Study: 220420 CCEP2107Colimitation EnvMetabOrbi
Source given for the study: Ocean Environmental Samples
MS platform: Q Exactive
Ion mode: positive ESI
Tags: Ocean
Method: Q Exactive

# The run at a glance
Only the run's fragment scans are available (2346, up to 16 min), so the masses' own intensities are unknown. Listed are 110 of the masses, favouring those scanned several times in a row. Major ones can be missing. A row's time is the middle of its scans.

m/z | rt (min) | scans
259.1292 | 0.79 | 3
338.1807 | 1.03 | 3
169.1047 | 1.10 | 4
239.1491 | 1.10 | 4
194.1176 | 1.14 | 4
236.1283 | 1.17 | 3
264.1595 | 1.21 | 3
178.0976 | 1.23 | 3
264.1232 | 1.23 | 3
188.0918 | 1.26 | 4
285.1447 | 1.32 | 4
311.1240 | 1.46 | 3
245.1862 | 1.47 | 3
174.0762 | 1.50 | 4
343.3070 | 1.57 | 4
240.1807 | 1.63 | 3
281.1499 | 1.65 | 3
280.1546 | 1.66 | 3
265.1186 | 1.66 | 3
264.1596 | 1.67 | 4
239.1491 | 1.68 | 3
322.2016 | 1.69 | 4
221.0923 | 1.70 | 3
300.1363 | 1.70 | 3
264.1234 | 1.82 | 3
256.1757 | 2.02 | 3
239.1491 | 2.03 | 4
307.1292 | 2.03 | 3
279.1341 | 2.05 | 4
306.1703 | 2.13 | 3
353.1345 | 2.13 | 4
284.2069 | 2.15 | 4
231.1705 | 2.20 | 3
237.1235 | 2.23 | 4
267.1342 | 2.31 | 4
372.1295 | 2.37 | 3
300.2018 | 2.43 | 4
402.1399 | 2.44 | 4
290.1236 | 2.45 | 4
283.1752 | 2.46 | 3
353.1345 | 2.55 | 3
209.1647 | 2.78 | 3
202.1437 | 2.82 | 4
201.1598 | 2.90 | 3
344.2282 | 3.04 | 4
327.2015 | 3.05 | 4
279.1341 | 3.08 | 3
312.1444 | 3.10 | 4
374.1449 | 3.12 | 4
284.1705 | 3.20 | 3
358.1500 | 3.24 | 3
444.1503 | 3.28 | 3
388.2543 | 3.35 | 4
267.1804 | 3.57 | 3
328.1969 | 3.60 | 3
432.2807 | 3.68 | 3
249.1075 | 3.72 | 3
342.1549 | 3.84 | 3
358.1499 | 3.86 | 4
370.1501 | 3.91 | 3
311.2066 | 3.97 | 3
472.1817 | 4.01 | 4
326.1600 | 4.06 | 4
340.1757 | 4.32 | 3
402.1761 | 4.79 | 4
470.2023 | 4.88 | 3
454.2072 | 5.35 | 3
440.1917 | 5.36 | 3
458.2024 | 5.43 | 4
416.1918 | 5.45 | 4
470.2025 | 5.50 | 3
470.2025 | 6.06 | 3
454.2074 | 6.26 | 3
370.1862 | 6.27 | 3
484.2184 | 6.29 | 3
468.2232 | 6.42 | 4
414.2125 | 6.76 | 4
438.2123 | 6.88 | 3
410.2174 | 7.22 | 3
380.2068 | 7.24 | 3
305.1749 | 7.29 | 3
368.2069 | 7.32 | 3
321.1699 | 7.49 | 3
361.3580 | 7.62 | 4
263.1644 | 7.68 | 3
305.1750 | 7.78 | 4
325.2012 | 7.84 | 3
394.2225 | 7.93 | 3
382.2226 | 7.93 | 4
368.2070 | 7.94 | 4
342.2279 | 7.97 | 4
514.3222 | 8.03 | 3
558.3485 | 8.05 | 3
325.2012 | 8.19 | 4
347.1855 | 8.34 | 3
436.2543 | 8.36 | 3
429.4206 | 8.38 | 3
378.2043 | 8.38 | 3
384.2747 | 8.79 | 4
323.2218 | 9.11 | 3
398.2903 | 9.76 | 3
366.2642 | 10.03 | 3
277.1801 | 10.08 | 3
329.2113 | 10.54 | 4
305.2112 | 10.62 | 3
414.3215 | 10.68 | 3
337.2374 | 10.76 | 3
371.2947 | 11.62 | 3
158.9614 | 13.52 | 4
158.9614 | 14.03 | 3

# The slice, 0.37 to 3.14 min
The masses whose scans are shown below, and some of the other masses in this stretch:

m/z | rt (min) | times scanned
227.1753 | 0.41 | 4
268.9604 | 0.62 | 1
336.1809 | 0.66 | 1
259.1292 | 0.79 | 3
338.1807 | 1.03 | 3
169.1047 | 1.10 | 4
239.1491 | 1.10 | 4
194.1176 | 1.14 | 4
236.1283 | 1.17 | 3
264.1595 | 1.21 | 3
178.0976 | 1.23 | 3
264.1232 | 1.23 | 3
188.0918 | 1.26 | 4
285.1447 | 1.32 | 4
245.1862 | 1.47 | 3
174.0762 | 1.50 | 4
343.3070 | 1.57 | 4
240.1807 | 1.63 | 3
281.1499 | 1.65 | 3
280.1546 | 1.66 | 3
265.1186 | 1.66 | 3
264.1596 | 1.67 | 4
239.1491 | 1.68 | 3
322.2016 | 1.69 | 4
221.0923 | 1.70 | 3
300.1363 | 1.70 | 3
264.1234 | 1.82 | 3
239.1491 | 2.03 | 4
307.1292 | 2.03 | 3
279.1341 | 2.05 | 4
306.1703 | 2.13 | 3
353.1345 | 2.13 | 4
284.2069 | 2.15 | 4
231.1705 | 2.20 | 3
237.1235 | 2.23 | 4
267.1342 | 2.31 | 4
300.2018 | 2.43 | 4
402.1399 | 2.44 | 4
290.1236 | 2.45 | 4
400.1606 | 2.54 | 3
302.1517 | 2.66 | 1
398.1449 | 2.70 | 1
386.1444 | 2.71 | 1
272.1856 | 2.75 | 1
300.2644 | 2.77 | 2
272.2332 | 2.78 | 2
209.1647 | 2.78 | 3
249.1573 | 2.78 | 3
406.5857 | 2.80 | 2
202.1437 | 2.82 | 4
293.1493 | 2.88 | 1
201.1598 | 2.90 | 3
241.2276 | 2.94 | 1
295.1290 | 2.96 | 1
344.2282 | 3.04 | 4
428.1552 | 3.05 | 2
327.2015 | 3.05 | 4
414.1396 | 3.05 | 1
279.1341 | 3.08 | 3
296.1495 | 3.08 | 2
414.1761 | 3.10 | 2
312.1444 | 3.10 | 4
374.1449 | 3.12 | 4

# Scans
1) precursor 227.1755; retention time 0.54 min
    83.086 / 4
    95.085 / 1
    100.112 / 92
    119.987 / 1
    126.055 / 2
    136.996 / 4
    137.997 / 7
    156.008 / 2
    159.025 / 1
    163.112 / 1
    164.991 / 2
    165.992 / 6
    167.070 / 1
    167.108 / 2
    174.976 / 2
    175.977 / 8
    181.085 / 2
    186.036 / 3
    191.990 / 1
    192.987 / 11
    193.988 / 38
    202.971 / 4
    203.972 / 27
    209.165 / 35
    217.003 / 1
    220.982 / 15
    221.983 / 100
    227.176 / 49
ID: The ion is C12H23N2O2+. A better scan would help confirm this. Some main peaks are unassigned, so the spectrum may be mixed.

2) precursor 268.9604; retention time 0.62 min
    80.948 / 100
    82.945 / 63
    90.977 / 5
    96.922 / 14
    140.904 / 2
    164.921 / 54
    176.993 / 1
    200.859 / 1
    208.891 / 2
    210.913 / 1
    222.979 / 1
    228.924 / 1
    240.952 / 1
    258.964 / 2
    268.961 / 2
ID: Likely inorganic or metal-containing ion.

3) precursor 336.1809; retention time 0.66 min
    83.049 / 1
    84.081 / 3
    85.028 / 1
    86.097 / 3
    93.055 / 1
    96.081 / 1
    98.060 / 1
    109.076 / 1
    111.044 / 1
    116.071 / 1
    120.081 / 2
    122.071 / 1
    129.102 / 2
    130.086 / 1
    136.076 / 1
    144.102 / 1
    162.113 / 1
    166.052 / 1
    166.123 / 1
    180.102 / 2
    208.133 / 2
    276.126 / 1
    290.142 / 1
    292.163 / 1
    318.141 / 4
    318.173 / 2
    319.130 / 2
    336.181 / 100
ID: Ion formula probably C18H26NO5+. A better scan would help confirm this.

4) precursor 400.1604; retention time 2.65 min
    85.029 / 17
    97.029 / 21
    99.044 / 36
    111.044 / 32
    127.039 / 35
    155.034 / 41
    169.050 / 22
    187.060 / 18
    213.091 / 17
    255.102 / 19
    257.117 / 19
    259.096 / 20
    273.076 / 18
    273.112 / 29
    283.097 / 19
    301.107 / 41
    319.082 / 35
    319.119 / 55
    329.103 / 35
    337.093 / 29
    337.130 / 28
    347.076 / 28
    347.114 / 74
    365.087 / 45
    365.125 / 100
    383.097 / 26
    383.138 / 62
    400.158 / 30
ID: Assigned ions: 347.114 C18H19O7+, 319.119 C17H19O6+. Likely formula C18H22O9 ([M+NH4]+, ion C18H26NO9+).

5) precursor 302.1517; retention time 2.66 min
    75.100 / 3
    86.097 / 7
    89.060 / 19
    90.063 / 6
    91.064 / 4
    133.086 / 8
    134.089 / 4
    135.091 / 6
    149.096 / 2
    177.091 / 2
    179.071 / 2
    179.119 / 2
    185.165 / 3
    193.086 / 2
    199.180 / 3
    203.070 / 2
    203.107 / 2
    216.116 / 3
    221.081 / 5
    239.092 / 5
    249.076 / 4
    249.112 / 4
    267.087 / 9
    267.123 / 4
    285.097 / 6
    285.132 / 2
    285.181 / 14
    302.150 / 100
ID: By mass alone: 149.096 C10H13O+, 133.086 C6H13O3+, 89.060 C4H9O2+, 86.097 C5H12N+.

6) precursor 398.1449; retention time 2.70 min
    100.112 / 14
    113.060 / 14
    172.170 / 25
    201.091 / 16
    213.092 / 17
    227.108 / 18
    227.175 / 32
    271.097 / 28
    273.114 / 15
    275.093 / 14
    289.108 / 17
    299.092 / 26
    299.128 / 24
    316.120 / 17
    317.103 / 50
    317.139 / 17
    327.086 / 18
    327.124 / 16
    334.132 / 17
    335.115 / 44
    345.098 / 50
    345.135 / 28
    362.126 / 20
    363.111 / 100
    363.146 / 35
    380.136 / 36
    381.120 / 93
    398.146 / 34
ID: The ion is C18H24NO9+.

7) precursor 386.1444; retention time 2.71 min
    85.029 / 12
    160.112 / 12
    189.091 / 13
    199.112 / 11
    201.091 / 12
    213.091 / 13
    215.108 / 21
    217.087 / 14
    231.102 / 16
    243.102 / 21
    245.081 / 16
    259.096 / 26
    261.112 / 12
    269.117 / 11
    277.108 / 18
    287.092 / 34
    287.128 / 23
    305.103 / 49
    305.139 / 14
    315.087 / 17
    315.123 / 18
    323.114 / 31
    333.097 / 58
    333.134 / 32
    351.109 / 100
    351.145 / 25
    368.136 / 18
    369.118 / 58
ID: Likely formula C17H20O9 ([M+NH4]+, ion C17H24NO9+).

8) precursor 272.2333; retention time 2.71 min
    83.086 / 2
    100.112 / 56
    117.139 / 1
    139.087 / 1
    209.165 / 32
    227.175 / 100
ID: Ranked ion formulas (unconfirmed): C14H30N3O2+ 0.88. If right, neutral C14H29N3O2, [M+H]+. Neutral losses: C2H7N to 227.175. By mass alone: 100.112 C6H14N+.

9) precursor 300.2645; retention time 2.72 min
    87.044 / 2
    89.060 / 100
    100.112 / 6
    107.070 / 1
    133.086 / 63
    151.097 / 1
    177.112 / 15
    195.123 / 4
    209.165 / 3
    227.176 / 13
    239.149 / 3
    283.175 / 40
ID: By mass alone: 100.112 C6H14N+, 89.060 C4H9O2+.

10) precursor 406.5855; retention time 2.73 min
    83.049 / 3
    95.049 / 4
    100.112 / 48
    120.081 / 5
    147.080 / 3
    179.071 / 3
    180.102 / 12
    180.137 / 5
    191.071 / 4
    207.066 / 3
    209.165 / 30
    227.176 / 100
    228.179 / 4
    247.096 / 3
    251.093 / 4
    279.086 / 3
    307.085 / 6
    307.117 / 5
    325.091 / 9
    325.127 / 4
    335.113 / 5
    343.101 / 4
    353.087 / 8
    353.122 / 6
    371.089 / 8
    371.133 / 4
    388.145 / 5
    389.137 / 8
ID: By mass alone: 120.081 C8H10N+, 100.112 C6H14N+.

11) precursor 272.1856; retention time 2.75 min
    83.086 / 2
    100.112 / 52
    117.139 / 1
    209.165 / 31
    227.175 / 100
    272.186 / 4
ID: Ion formula probably C14H26NO4+. This ion alone may not settle the call. Some main peaks are unassigned, so the spectrum may be mixed.

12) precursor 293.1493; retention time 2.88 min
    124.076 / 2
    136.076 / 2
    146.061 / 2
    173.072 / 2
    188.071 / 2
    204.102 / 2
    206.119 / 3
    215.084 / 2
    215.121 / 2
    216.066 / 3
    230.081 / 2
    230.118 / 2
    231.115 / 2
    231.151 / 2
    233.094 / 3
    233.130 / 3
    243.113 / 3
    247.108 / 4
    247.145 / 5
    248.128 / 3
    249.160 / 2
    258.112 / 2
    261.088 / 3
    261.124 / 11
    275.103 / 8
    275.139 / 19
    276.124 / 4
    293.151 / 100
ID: Ion formula probably C15H21N2O4+. A better scan would help confirm this.

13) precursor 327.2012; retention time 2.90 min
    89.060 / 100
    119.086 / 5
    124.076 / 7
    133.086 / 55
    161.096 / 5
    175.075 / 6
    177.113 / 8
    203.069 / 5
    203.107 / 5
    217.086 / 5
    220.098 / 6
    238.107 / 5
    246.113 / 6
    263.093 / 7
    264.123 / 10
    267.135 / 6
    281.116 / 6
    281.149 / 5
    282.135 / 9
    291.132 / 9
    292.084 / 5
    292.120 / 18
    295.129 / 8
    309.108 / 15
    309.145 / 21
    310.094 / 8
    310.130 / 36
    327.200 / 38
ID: Tentatively heptaethylene glycol, OCCOCCOCCOCCOCCOCCOCCO or a related isomer (C14H30O8, [M+H]+).
Possible structures for C14H30O8 [M+H]+ (probability): heptaethylene glycol, OCCOCCOCCOCCOCCOCCOCCO (0.13) | something else (0.87)

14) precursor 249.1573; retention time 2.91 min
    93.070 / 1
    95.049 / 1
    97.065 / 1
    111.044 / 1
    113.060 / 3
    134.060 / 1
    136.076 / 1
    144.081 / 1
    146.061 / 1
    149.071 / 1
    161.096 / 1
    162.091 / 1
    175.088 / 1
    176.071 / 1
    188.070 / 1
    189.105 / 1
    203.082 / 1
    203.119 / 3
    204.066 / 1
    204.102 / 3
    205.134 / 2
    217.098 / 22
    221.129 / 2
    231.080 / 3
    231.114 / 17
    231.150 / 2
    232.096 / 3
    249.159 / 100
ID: The ion is C12H22N2NaO2+. This ion alone may not settle the call.

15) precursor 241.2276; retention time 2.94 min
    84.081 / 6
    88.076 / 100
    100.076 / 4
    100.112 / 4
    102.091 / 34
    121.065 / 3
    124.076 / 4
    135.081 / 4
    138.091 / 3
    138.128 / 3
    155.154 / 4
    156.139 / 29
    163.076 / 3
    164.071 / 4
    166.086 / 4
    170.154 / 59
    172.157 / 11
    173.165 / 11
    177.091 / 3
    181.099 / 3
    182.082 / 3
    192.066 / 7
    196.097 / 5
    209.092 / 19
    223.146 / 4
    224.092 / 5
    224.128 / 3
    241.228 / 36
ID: The ion is C14H29N2O+. A better scan would help confirm this.

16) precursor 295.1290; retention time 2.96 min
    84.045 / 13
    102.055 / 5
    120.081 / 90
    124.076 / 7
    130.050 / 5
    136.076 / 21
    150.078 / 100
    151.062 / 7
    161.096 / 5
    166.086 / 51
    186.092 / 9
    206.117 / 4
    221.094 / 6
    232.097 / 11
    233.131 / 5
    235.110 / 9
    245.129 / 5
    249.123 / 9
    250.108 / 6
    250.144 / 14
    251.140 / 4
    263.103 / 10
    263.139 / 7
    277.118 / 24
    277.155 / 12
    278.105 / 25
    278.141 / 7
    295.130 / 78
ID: Fragments: 277.118 C14H17N2O4+, 232.097 C13H14NO3+, 166.086 C9H12NO2+, 136.076 C8H10NO+, 120.081 C8H10N+, 84.045 C4H6NO+. [M+H]+ of C14H18N2O5, probably Glutamylphenylalanine, NC(CCC(=O)NC(Cc1ccccc1)C(=O)O)C(=O)O. Likely class: Carboxylic acids and derivatives.
Possible structures for C14H18N2O5 [M+H]+ (probability): Glutamylphenylalanine, NC(CCC(=O)NC(Cc1ccccc1)C(=O)O)C(=O)O (0.76) | something else (0.24)

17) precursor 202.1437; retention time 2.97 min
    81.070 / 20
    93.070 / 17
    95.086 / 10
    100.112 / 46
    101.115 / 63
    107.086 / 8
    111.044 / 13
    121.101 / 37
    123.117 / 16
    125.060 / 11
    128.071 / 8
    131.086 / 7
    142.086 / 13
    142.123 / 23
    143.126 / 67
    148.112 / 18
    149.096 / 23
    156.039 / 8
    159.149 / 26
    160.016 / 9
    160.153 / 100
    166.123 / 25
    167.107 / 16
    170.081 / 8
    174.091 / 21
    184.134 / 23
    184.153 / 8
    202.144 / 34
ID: Ion formula probably C10H20NO3+.

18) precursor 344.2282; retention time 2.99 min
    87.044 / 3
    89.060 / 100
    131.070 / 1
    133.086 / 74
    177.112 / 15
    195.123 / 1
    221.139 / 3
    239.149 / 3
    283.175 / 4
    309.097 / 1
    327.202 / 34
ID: Comes out with scan 13, and together they fit one molecule, C14H30O8, as [M+H]+ there and [M+NH4]+ here. Assigned ions: 133.086 C6H13O3+, 89.060 C4H9O2+. Best structure, with high confidence: heptaethylene glycol, OCCOCCOCCOCCOCCOCCOCCO (C14H30O8, [M+NH4]+). Likely class: Organooxygen compounds.
Possible structures for C14H30O8 [M+NH4]+ (probability): heptaethylene glycol, OCCOCCOCCOCCOCCOCCOCCO (0.96) | something else (0.04)

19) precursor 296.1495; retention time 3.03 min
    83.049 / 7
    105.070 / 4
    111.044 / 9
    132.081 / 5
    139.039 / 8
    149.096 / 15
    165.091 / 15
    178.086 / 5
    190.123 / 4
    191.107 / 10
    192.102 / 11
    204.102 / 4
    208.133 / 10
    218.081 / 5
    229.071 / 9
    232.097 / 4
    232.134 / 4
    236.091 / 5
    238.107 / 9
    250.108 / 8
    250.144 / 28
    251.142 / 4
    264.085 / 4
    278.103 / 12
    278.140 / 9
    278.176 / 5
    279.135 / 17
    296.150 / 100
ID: Likely formula C15H21NO5 ([M+H]+, ion C15H22NO5+).

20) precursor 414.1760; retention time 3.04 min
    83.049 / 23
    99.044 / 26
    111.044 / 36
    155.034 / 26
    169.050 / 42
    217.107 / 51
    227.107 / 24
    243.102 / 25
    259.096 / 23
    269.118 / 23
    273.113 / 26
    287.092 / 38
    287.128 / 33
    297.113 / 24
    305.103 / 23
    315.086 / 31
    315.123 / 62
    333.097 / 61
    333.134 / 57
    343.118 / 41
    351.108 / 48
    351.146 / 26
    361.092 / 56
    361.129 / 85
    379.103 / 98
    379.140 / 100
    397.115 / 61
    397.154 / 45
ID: Likely formula C19H24O9 ([M+NH4]+, ion C19H28NO9+).

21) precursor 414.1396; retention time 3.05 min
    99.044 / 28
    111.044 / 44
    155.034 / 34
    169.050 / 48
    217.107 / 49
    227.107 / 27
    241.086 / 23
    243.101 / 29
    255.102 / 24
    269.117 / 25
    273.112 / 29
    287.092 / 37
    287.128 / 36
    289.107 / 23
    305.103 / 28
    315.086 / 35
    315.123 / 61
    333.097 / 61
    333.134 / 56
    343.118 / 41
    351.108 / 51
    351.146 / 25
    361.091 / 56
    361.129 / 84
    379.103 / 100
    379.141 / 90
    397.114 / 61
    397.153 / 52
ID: Fragment formulas: 397.114 C18H21O10+, 379.103 C18H19O9+. Likely formula C18H20O10 ([M+NH4]+, ion C18H24NO10+).

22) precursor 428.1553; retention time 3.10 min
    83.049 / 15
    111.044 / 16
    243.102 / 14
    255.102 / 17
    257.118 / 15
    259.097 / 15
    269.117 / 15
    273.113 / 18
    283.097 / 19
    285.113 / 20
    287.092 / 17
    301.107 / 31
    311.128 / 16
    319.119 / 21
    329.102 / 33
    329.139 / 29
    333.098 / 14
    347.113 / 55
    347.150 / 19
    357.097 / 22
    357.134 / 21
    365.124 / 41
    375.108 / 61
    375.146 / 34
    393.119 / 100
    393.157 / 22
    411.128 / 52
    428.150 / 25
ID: Peaks explained: 393.119 C19H21O9+, 375.108 C19H19O8+, 347.113 C18H19O7+. Likely formula C19H22O10 ([M+NH4]+, ion C19H26NO10+).

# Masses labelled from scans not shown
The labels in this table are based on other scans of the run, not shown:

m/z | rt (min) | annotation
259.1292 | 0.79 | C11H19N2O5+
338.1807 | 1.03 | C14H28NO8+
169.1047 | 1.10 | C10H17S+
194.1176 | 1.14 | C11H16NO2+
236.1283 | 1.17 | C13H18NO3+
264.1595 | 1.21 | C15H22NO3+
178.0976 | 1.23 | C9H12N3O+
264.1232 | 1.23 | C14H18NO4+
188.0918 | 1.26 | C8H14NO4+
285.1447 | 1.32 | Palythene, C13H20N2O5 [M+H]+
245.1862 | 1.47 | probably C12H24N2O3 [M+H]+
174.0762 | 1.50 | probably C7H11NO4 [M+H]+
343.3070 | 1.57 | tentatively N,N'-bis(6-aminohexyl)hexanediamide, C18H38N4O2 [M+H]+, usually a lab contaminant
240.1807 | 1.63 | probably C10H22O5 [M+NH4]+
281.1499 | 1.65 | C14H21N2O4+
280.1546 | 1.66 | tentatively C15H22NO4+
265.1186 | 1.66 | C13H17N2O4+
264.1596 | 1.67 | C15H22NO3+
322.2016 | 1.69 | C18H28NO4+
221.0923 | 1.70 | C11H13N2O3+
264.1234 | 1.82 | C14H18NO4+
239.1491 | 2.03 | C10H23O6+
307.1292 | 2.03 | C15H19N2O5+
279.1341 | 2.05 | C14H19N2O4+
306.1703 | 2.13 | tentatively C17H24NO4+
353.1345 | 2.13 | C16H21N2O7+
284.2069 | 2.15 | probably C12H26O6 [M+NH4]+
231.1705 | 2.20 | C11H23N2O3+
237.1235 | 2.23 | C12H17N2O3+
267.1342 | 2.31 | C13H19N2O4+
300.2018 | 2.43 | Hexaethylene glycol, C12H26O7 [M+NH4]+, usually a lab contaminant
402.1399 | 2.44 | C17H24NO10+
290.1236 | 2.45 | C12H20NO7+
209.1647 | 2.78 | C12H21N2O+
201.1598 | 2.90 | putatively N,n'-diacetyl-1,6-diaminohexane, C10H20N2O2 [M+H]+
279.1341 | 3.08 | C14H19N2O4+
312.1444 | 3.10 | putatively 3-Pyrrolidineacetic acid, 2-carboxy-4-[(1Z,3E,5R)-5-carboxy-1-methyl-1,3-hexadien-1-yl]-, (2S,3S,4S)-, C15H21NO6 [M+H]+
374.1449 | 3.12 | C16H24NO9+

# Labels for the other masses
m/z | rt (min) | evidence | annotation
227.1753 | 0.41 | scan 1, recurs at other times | probably C12H23N2O2+ (the spectrum may be mixed) (perhaps background, or a peak's tail)
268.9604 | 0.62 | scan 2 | probably an inorganic or metal-containing ion
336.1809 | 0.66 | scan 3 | tentatively C18H26NO5+
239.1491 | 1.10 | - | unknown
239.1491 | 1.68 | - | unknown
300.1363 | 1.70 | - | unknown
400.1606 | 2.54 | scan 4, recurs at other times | probably C18H22O9 [M+NH4]+ (perhaps background, or a peak's tail)
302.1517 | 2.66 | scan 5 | unknown
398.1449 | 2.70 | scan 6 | probably C18H24NO9+
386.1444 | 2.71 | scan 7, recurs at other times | probably C17H20O9 [M+NH4]+ (perhaps background, or a peak's tail)
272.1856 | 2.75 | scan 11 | tentatively C14H26NO4+ (the spectrum may be mixed)
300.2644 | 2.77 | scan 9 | unknown
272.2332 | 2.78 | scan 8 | unknown
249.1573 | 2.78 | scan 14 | probably C12H22N2NaO2+
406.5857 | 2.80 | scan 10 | unknown
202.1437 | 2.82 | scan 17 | tentatively C10H20NO3+
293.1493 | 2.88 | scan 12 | tentatively C15H21N2O4+
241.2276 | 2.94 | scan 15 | probably C14H29N2O+
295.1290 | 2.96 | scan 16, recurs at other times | likely Glutamylphenylalanine, C14H18N2O5 [M+H]+ (perhaps background, or a peak's tail)
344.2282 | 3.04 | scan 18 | heptaethylene glycol, C14H30O8 [M+NH4]+, usually a lab contaminant
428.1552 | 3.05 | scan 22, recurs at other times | probably C19H22O10 [M+NH4]+ (perhaps background, or a peak's tail)
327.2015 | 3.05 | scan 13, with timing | probably [M+H]+ of the molecule that gives 344.2282 (heptaethylene glycol), usually a lab contaminant
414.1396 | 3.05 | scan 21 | probably C18H20O10 [M+NH4]+
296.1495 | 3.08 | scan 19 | probably C15H21NO5 [M+H]+
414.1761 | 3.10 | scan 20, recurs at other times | probably C19H24O9 [M+NH4]+ (perhaps background, or a peak's tail)

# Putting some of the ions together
- At 3.04 min, 2 masses probably come from one molecule, heptaethylene glycol (C14H30O8), usually a lab contaminant: 344.2282 [M+NH4]+ and 327.2015 [M+H]+.